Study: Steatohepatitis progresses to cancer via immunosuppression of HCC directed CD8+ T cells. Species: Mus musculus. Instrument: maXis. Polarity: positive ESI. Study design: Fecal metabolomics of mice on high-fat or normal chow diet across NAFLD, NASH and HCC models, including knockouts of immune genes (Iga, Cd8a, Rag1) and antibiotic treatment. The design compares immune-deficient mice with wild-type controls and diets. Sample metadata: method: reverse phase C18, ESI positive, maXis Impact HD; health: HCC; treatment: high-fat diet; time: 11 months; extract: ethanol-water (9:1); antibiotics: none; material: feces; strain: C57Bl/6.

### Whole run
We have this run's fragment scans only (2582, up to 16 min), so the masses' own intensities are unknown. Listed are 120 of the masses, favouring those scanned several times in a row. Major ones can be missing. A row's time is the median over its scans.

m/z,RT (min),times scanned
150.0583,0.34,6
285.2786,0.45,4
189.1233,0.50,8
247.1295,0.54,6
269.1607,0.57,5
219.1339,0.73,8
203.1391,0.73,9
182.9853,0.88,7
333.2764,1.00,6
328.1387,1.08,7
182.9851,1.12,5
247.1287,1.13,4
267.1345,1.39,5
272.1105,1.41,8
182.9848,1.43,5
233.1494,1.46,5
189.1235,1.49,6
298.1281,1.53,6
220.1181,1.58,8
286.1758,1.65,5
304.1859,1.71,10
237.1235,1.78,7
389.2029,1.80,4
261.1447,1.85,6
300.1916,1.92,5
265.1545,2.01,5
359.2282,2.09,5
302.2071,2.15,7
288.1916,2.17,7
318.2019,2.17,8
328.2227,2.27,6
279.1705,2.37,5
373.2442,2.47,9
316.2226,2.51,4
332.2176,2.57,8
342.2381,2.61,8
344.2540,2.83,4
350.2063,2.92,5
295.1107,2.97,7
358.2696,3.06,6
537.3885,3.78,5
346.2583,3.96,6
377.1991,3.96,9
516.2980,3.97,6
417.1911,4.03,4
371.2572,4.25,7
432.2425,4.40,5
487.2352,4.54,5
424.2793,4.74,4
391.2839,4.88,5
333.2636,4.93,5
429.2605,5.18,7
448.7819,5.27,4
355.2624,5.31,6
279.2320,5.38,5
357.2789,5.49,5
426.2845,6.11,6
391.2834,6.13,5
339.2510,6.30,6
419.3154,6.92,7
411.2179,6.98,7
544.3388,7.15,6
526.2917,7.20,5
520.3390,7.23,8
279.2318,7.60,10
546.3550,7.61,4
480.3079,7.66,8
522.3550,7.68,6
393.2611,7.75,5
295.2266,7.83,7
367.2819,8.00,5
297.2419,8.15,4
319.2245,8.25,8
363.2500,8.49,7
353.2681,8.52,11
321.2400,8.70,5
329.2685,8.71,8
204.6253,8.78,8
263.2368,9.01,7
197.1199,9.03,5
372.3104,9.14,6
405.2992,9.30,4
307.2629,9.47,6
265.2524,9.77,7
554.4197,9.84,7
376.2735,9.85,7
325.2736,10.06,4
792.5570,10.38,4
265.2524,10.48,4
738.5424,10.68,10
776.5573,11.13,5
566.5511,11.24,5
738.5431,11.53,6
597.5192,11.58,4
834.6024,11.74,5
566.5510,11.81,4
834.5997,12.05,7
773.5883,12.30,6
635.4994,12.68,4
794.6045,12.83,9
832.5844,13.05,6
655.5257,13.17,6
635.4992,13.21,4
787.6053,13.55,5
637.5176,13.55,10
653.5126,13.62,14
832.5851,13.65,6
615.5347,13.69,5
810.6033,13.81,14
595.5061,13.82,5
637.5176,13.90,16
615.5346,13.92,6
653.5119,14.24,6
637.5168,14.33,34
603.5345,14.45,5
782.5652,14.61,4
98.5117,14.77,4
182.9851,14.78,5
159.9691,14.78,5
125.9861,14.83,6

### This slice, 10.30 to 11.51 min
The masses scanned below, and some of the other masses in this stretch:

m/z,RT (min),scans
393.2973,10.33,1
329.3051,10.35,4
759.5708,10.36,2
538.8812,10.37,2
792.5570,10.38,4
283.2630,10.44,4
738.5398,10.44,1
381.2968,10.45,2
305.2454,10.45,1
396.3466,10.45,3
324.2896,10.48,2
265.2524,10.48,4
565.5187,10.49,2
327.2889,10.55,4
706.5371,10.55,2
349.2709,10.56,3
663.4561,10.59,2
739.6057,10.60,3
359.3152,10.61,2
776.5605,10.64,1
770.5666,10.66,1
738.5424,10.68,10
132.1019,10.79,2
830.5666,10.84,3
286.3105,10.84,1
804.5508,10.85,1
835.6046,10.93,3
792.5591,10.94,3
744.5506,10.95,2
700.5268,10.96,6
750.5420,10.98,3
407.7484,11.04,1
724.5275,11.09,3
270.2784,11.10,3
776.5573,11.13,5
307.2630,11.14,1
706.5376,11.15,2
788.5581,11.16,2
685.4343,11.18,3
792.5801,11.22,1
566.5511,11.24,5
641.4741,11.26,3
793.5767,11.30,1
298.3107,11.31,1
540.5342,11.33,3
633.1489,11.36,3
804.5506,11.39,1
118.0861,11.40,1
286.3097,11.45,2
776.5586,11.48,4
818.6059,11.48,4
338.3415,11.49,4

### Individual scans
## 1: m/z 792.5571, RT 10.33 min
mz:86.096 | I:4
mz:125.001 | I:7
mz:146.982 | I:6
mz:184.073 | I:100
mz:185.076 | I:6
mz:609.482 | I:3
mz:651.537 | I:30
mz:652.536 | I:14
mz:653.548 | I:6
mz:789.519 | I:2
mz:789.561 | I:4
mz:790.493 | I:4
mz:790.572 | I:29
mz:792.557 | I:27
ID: The ion is C45H79NO8P+. Likely class: Glycerophospholipids.
Peaks:
792.557 precursor
653.548 C43H73O4+
651.537 C39H74NO4P+•
184.073 C5H15NO4P+
86.096 C5H12N+

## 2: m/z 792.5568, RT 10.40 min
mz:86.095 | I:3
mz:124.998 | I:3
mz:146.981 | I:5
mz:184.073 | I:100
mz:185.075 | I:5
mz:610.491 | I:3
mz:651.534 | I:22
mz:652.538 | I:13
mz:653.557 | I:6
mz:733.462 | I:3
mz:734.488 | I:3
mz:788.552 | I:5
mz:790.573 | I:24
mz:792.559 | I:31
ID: The ion is C45H79NO8P+. Likely class: Glycerophospholipids.
Peaks:
792.559 precursor
651.534 C43H71O4+
184.073 C5H15NO4P+

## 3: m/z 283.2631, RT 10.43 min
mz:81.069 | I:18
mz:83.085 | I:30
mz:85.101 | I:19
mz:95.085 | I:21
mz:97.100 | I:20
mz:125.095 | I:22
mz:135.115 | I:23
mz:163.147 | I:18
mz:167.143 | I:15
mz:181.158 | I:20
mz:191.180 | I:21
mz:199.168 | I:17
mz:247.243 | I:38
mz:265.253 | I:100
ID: The ion is C18H35O2+.
Peaks:
265.253 C18H33O+ (H2O lost)
247.243 C18H31+ (2 H2O lost)
181.158 C12H21O+
167.143 C11H19O+
125.095 C8H13O+
97.100 C7H13+
95.085 C7H11+
85.101 C6H13+
83.085 C6H11+
81.069 C6H9+

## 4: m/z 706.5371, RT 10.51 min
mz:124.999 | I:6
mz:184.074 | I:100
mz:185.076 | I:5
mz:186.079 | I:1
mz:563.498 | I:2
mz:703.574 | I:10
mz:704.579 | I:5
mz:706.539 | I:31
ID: phosphatidylcholine; PC 30:0; C38H76NO8P; [M+H]+.
Peaks:
706.539 precursor
184.074 C5H15NO4P+
124.999 C2H6O4P+

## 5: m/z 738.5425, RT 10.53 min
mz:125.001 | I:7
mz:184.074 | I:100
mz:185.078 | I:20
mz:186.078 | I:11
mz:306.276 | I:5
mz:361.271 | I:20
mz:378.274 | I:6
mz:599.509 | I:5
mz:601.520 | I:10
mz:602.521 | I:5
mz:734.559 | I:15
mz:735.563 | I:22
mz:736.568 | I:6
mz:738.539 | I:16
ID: ether phosphatidylcholine; PC O-34:5; C42H76NO7P; [M+H]+. Only the total of carbons and double bonds is known.
Peaks:
738.539 precursor
601.520 C39H69O4+
184.074 C5H15NO4P+
125.001 C2H6O4P+

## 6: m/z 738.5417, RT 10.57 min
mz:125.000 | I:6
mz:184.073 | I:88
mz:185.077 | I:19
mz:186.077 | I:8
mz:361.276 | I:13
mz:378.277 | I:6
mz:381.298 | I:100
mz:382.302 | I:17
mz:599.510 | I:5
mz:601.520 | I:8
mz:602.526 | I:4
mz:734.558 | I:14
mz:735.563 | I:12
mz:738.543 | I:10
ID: [M+H]+ of PC O-34:5, C42H76NO7P (rule-based lipid annotation).
Peaks:
738.543 precursor
601.520 C39H69O4+
378.277 C19H41NO4P+
361.276 C26H35N+•
184.073 C5H15NO4P+
125.000 C2H6O4P+

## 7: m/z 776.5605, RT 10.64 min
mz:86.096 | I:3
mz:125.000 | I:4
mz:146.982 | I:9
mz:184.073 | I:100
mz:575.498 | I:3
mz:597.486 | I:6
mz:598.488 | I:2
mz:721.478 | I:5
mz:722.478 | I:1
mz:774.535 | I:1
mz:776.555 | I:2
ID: Ion C45H79NO7P+, likely [M+H]+ of C45H78NO7P; structure open. Likely class: Glycerophospholipids.
Peaks:
776.555 precursor
184.073 C5H15NO4P+
125.000 C2H6O4P+

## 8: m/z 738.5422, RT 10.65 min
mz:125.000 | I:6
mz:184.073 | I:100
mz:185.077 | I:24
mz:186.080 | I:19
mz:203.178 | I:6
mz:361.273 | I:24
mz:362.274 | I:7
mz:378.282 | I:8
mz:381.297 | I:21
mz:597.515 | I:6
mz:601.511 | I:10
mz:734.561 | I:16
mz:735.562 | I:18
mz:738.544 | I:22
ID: Lipid: PC O-34:5 (C42H76NO7P, [M+H]+). Only the total of carbons and double bonds is known.
Peaks:
738.544 precursor
361.273 C23H37O3+
184.073 C5H15NO4P+
125.000 C2H6O4P+

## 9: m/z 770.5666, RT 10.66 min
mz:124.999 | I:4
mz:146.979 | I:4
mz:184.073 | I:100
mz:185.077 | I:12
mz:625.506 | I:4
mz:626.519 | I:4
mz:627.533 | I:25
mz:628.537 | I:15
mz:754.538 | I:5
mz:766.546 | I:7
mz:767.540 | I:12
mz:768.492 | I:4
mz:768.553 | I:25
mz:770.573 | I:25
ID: Ion C43H81NO8P+, likely [M+H]+ of C43H80NO8P; structure open.
Peaks:
770.573 precursor
754.538 C42H77NO8P+ (CH4 lost)
627.533 C41H71O4+
184.073 C5H15NO4P+

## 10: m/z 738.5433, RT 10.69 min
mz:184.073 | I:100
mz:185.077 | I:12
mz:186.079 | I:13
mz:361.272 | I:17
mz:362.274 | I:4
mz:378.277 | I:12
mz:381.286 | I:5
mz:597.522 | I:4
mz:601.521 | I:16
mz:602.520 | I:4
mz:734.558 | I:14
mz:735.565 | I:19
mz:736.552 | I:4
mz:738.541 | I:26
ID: Lipid: PC O-34:5 (C42H76NO7P, [M+H]+).
Peaks:
738.541 precursor
597.522 C40H69O3+
378.277 C19H41NO4P+
361.272 C23H37O3+
184.073 C5H15NO4P+

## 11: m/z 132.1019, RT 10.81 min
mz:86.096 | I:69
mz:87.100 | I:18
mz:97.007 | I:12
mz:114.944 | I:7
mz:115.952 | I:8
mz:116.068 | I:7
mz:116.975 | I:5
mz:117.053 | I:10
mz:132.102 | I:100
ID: Ion C6H14NO2+, likely [M+H]+ of C6H13NO2; structure open. Likely class: Carboxylic acids and derivatives. This scan alone may not settle the call.
Peaks:
132.102 precursor
86.096 C5H12N+ (CH2O2 lost)
Candidates for C6H13NO2 [M+H]+, with the chance of each:
Leucine, CC(C)CC(N)C(=O)O (0.47)
Isoleucine, CCC(C)C(N)C(=O)O (0.06)
none of these (0.47)

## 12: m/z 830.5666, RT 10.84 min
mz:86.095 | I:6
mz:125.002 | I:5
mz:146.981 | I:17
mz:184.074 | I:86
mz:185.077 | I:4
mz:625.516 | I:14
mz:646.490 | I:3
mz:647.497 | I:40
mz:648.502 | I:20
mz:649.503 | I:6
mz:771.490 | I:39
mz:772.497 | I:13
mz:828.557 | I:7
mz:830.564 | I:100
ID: The ion is C46H82NNaO8P+. Likely class: Glycerophospholipids.
Peaks:
771.490 C43H73NaO8P+ (C3H9N lost)
146.981 C2H5NaO4P+

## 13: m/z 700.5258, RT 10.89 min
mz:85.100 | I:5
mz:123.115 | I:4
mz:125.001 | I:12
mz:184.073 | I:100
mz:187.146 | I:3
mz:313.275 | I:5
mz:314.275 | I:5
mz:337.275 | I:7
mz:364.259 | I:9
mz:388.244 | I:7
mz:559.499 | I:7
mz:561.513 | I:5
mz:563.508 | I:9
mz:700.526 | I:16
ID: Tentative composition C39H75NO7P+. Likely class: Glycerophospholipids.
Peaks:
700.526 precursor
388.244 C16H39NO7P+
313.275 C19H37O3+
184.073 C5H15NO4P+
125.001 C2H6O4P+

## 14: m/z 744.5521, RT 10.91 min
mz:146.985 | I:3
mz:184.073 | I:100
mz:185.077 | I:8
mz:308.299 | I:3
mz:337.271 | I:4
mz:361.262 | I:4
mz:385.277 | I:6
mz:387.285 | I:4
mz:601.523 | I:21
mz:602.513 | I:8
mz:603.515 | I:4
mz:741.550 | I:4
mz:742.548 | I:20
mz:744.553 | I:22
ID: Ion C41H79NO8P+, likely [M+H]+ of C41H78NO8P; structure open. Likely class: Glycerophospholipids.
Peaks:
602.513 C38H68NO4+
184.073 C5H15NO4P+

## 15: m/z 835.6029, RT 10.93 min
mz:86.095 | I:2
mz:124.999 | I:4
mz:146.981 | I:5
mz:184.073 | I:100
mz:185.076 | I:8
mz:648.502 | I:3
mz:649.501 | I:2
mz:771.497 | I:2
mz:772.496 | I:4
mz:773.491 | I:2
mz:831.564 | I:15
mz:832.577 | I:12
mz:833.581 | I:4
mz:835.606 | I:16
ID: Likely the lipid PC 40:6 (C48H84NO8P, [M+H]+). The selected precursor is its M+1 isotope peak.

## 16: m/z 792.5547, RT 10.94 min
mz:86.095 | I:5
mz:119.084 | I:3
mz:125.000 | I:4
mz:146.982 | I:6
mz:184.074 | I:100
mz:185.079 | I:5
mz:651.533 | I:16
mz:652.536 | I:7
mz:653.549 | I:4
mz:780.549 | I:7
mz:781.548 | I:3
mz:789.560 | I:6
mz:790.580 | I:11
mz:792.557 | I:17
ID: The ion is C45H79NO8P+. Likely class: Glycerophospholipids. This scan alone may not settle the call.
Peaks:
792.557 precursor
651.533 C43H71O4+
184.074 C5H15NO4P+
125.000 C2H6O4P+

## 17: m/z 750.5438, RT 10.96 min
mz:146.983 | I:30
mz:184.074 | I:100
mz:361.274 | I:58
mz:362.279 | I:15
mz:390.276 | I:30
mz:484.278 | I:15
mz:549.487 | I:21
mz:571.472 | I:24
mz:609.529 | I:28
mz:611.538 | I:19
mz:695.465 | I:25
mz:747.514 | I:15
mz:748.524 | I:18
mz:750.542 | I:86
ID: The ion is C43H77NO7P+. Likely class: Glycerophospholipids.
Peaks:
750.542 precursor
611.538 C41H71O3+
571.472 C37H63O4+
549.487 C35H65O4+
390.276 C20H41NO4P+
361.274 C23H37O3+
184.074 C5H15NO4P+

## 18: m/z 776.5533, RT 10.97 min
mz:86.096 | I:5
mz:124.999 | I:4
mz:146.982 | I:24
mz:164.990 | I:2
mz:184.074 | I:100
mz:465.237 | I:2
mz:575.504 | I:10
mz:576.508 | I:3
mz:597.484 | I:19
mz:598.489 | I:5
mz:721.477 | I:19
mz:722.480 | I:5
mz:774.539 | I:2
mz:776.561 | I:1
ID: Tentative composition C45H79NO7P+. Likely class: Glycerophospholipids.
Peaks:
776.561 precursor
597.484 C32H70O7P+
575.504 C37H67O4+
184.074 C5H15NO4P+
124.999 C2H6O4P+
86.096 C5H12N+

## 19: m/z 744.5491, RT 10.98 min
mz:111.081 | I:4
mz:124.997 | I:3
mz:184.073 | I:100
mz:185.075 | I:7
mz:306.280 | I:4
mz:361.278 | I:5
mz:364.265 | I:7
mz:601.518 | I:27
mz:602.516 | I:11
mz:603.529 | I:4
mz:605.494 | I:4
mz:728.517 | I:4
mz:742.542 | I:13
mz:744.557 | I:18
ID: The ion is C41H79NO8P+. Likely class: Glycerophospholipids.
Peaks:
744.557 precursor
602.516 C38H68NO4+
601.518 C39H69O4+
184.073 C5H15NO4P+

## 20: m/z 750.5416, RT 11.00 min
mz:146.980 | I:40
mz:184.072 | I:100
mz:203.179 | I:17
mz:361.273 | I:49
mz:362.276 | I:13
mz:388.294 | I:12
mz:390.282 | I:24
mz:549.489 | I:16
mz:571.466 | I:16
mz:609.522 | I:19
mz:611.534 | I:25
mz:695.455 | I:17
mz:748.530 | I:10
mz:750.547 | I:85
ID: Losses from the precursor: C2H8NO4P to 609.522.

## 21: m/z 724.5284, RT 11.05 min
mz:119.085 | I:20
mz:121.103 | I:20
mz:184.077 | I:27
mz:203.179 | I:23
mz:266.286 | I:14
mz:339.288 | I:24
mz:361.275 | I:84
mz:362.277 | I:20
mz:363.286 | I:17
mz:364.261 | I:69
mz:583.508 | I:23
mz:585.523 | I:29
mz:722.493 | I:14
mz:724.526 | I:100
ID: The ion is C41H75NO7P+. Likely class: Glycerophospholipids.
Peaks:
724.526 precursor
585.523 C39H69O3+
583.508 C39H67O3+
364.261 C18H39NO4P+
361.275 C26H35N+•
339.288 C21H39O3+
203.179 C15H23+
119.085 C9H11+

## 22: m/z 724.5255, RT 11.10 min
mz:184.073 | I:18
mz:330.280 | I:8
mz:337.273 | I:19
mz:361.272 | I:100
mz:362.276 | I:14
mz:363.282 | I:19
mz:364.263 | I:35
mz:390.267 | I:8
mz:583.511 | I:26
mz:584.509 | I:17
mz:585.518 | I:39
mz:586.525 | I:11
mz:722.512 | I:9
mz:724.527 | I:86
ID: The ion is C41H75NO7P+. Likely class: Glycerophospholipids.
Peaks:
724.527 precursor
364.263 C25H34NO+
361.272 C23H37O3+
337.273 C21H37O3+
330.280 C22H36NO+
184.073 C5H15NO4P+

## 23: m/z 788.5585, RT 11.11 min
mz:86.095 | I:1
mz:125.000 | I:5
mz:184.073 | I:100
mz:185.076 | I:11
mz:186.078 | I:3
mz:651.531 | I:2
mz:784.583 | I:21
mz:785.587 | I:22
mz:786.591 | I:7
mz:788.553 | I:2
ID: The ion is C44H80NNaO7P+. Another ion of the same compound would help confirm this.

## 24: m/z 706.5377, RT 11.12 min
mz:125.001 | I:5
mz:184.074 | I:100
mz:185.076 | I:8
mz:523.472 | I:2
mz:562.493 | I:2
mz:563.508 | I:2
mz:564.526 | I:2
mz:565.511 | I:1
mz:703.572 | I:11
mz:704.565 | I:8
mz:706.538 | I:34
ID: Lipid: PC 30:0 (C38H76NO8P, [M+H]+). Only the total of carbons and double bonds is known.
Peaks:
706.538 precursor
184.074 C5H15NO4P+

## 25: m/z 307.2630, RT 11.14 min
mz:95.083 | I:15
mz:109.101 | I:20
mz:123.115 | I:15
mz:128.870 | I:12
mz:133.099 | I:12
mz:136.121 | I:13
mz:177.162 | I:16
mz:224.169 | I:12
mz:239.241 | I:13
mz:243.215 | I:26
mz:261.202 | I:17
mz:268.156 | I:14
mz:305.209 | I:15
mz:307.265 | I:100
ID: By mass alone: 109.101 C8H13+.

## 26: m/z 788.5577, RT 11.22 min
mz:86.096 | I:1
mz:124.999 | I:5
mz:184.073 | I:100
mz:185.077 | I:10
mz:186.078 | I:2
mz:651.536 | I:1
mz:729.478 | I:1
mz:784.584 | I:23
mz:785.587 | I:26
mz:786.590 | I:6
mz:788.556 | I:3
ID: Tentative composition C44H80NNaO7P+. Another ion of the same compound would help confirm this.

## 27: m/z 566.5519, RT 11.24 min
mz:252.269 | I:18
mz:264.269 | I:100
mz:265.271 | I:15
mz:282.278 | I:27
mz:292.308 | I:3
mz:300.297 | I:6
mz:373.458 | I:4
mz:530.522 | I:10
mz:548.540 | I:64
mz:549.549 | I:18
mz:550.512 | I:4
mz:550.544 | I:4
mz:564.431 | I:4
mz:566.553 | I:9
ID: Lipid: Cer 18:1;O2/18:0 (C36H71NO3, [M+H]+).
Peaks:
566.553 precursor
548.540 C36H70NO2+ (H2O lost)
282.278 C18H36NO+
264.269 C18H34N+
252.269 C17H34N+

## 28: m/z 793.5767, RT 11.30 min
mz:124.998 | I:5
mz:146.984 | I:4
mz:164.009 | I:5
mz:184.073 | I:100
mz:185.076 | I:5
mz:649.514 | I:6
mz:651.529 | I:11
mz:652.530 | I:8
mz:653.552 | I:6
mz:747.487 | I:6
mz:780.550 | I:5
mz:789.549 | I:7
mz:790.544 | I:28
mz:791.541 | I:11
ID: Tentatively the lipid PC 34:1;O2 (C42H82NO10P, [M+H]+). The selected precursor is its M+1 isotope peak.

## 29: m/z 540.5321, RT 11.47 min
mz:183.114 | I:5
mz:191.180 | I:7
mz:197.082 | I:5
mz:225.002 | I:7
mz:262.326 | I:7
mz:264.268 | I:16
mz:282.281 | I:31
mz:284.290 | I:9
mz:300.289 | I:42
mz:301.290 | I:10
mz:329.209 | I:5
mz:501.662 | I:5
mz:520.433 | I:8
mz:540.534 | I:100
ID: Tentative composition C34H70NO3+. This scan alone may not settle the call.

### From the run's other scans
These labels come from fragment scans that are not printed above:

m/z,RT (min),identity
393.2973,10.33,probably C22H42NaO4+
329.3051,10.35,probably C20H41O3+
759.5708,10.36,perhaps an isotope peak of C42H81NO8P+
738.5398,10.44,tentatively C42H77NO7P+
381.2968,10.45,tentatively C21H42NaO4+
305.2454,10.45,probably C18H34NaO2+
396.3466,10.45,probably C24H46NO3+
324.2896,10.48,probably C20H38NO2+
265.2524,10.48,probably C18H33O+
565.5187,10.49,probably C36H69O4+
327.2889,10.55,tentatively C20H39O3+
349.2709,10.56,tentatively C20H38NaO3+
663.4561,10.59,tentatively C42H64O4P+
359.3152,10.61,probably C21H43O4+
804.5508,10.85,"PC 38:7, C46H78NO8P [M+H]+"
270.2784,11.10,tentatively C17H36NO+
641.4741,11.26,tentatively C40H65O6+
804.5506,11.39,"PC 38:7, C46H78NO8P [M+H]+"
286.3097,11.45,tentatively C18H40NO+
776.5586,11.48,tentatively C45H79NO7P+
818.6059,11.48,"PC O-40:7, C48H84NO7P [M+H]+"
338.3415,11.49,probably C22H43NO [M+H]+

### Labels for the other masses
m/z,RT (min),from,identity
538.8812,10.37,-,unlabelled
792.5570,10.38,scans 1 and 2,C45H79NO8P+
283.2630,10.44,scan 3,C18H35O2+
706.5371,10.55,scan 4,"PC 30:0, C38H76NO8P [M+H]+"
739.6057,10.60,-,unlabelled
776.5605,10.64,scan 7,probably C45H78NO7P [M+H]+
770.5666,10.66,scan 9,probably C43H80NO8P [M+H]+
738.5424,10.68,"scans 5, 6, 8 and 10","PC O-34:5, C42H76NO7P [M+H]+"
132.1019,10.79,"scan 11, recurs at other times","probably C6H13NO2 [M+H]+ (perhaps background, or a peak's tail)"
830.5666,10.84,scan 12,C46H82NNaO8P+
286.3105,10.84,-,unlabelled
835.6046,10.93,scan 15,perhaps an isotope peak of C48H85NO8P+
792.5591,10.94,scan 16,probably C45H79NO8P+
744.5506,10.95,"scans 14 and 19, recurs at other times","probably C41H78NO8P [M+H]+ (perhaps background, or a peak's tail)"
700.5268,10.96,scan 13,tentatively C39H75NO7P+
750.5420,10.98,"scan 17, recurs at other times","C43H77NO7P+ (perhaps background, or a peak's tail)"
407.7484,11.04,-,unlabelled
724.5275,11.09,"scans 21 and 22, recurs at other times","C41H75NO7P+ (perhaps background, or a peak's tail)"
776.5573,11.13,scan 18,tentatively C45H79NO7P+
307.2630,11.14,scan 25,unlabelled
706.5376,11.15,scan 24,"PC 30:0, C38H76NO8P [M+H]+"
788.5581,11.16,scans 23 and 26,probably C44H80NNaO7P+
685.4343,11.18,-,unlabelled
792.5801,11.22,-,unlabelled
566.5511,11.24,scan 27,"Cer 18:1;O2/18:0, C36H71NO3 [M+H]+"
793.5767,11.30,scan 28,perhaps an isotope peak of C42H83NO10P+
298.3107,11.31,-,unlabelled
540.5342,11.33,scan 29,tentatively C34H70NO3+
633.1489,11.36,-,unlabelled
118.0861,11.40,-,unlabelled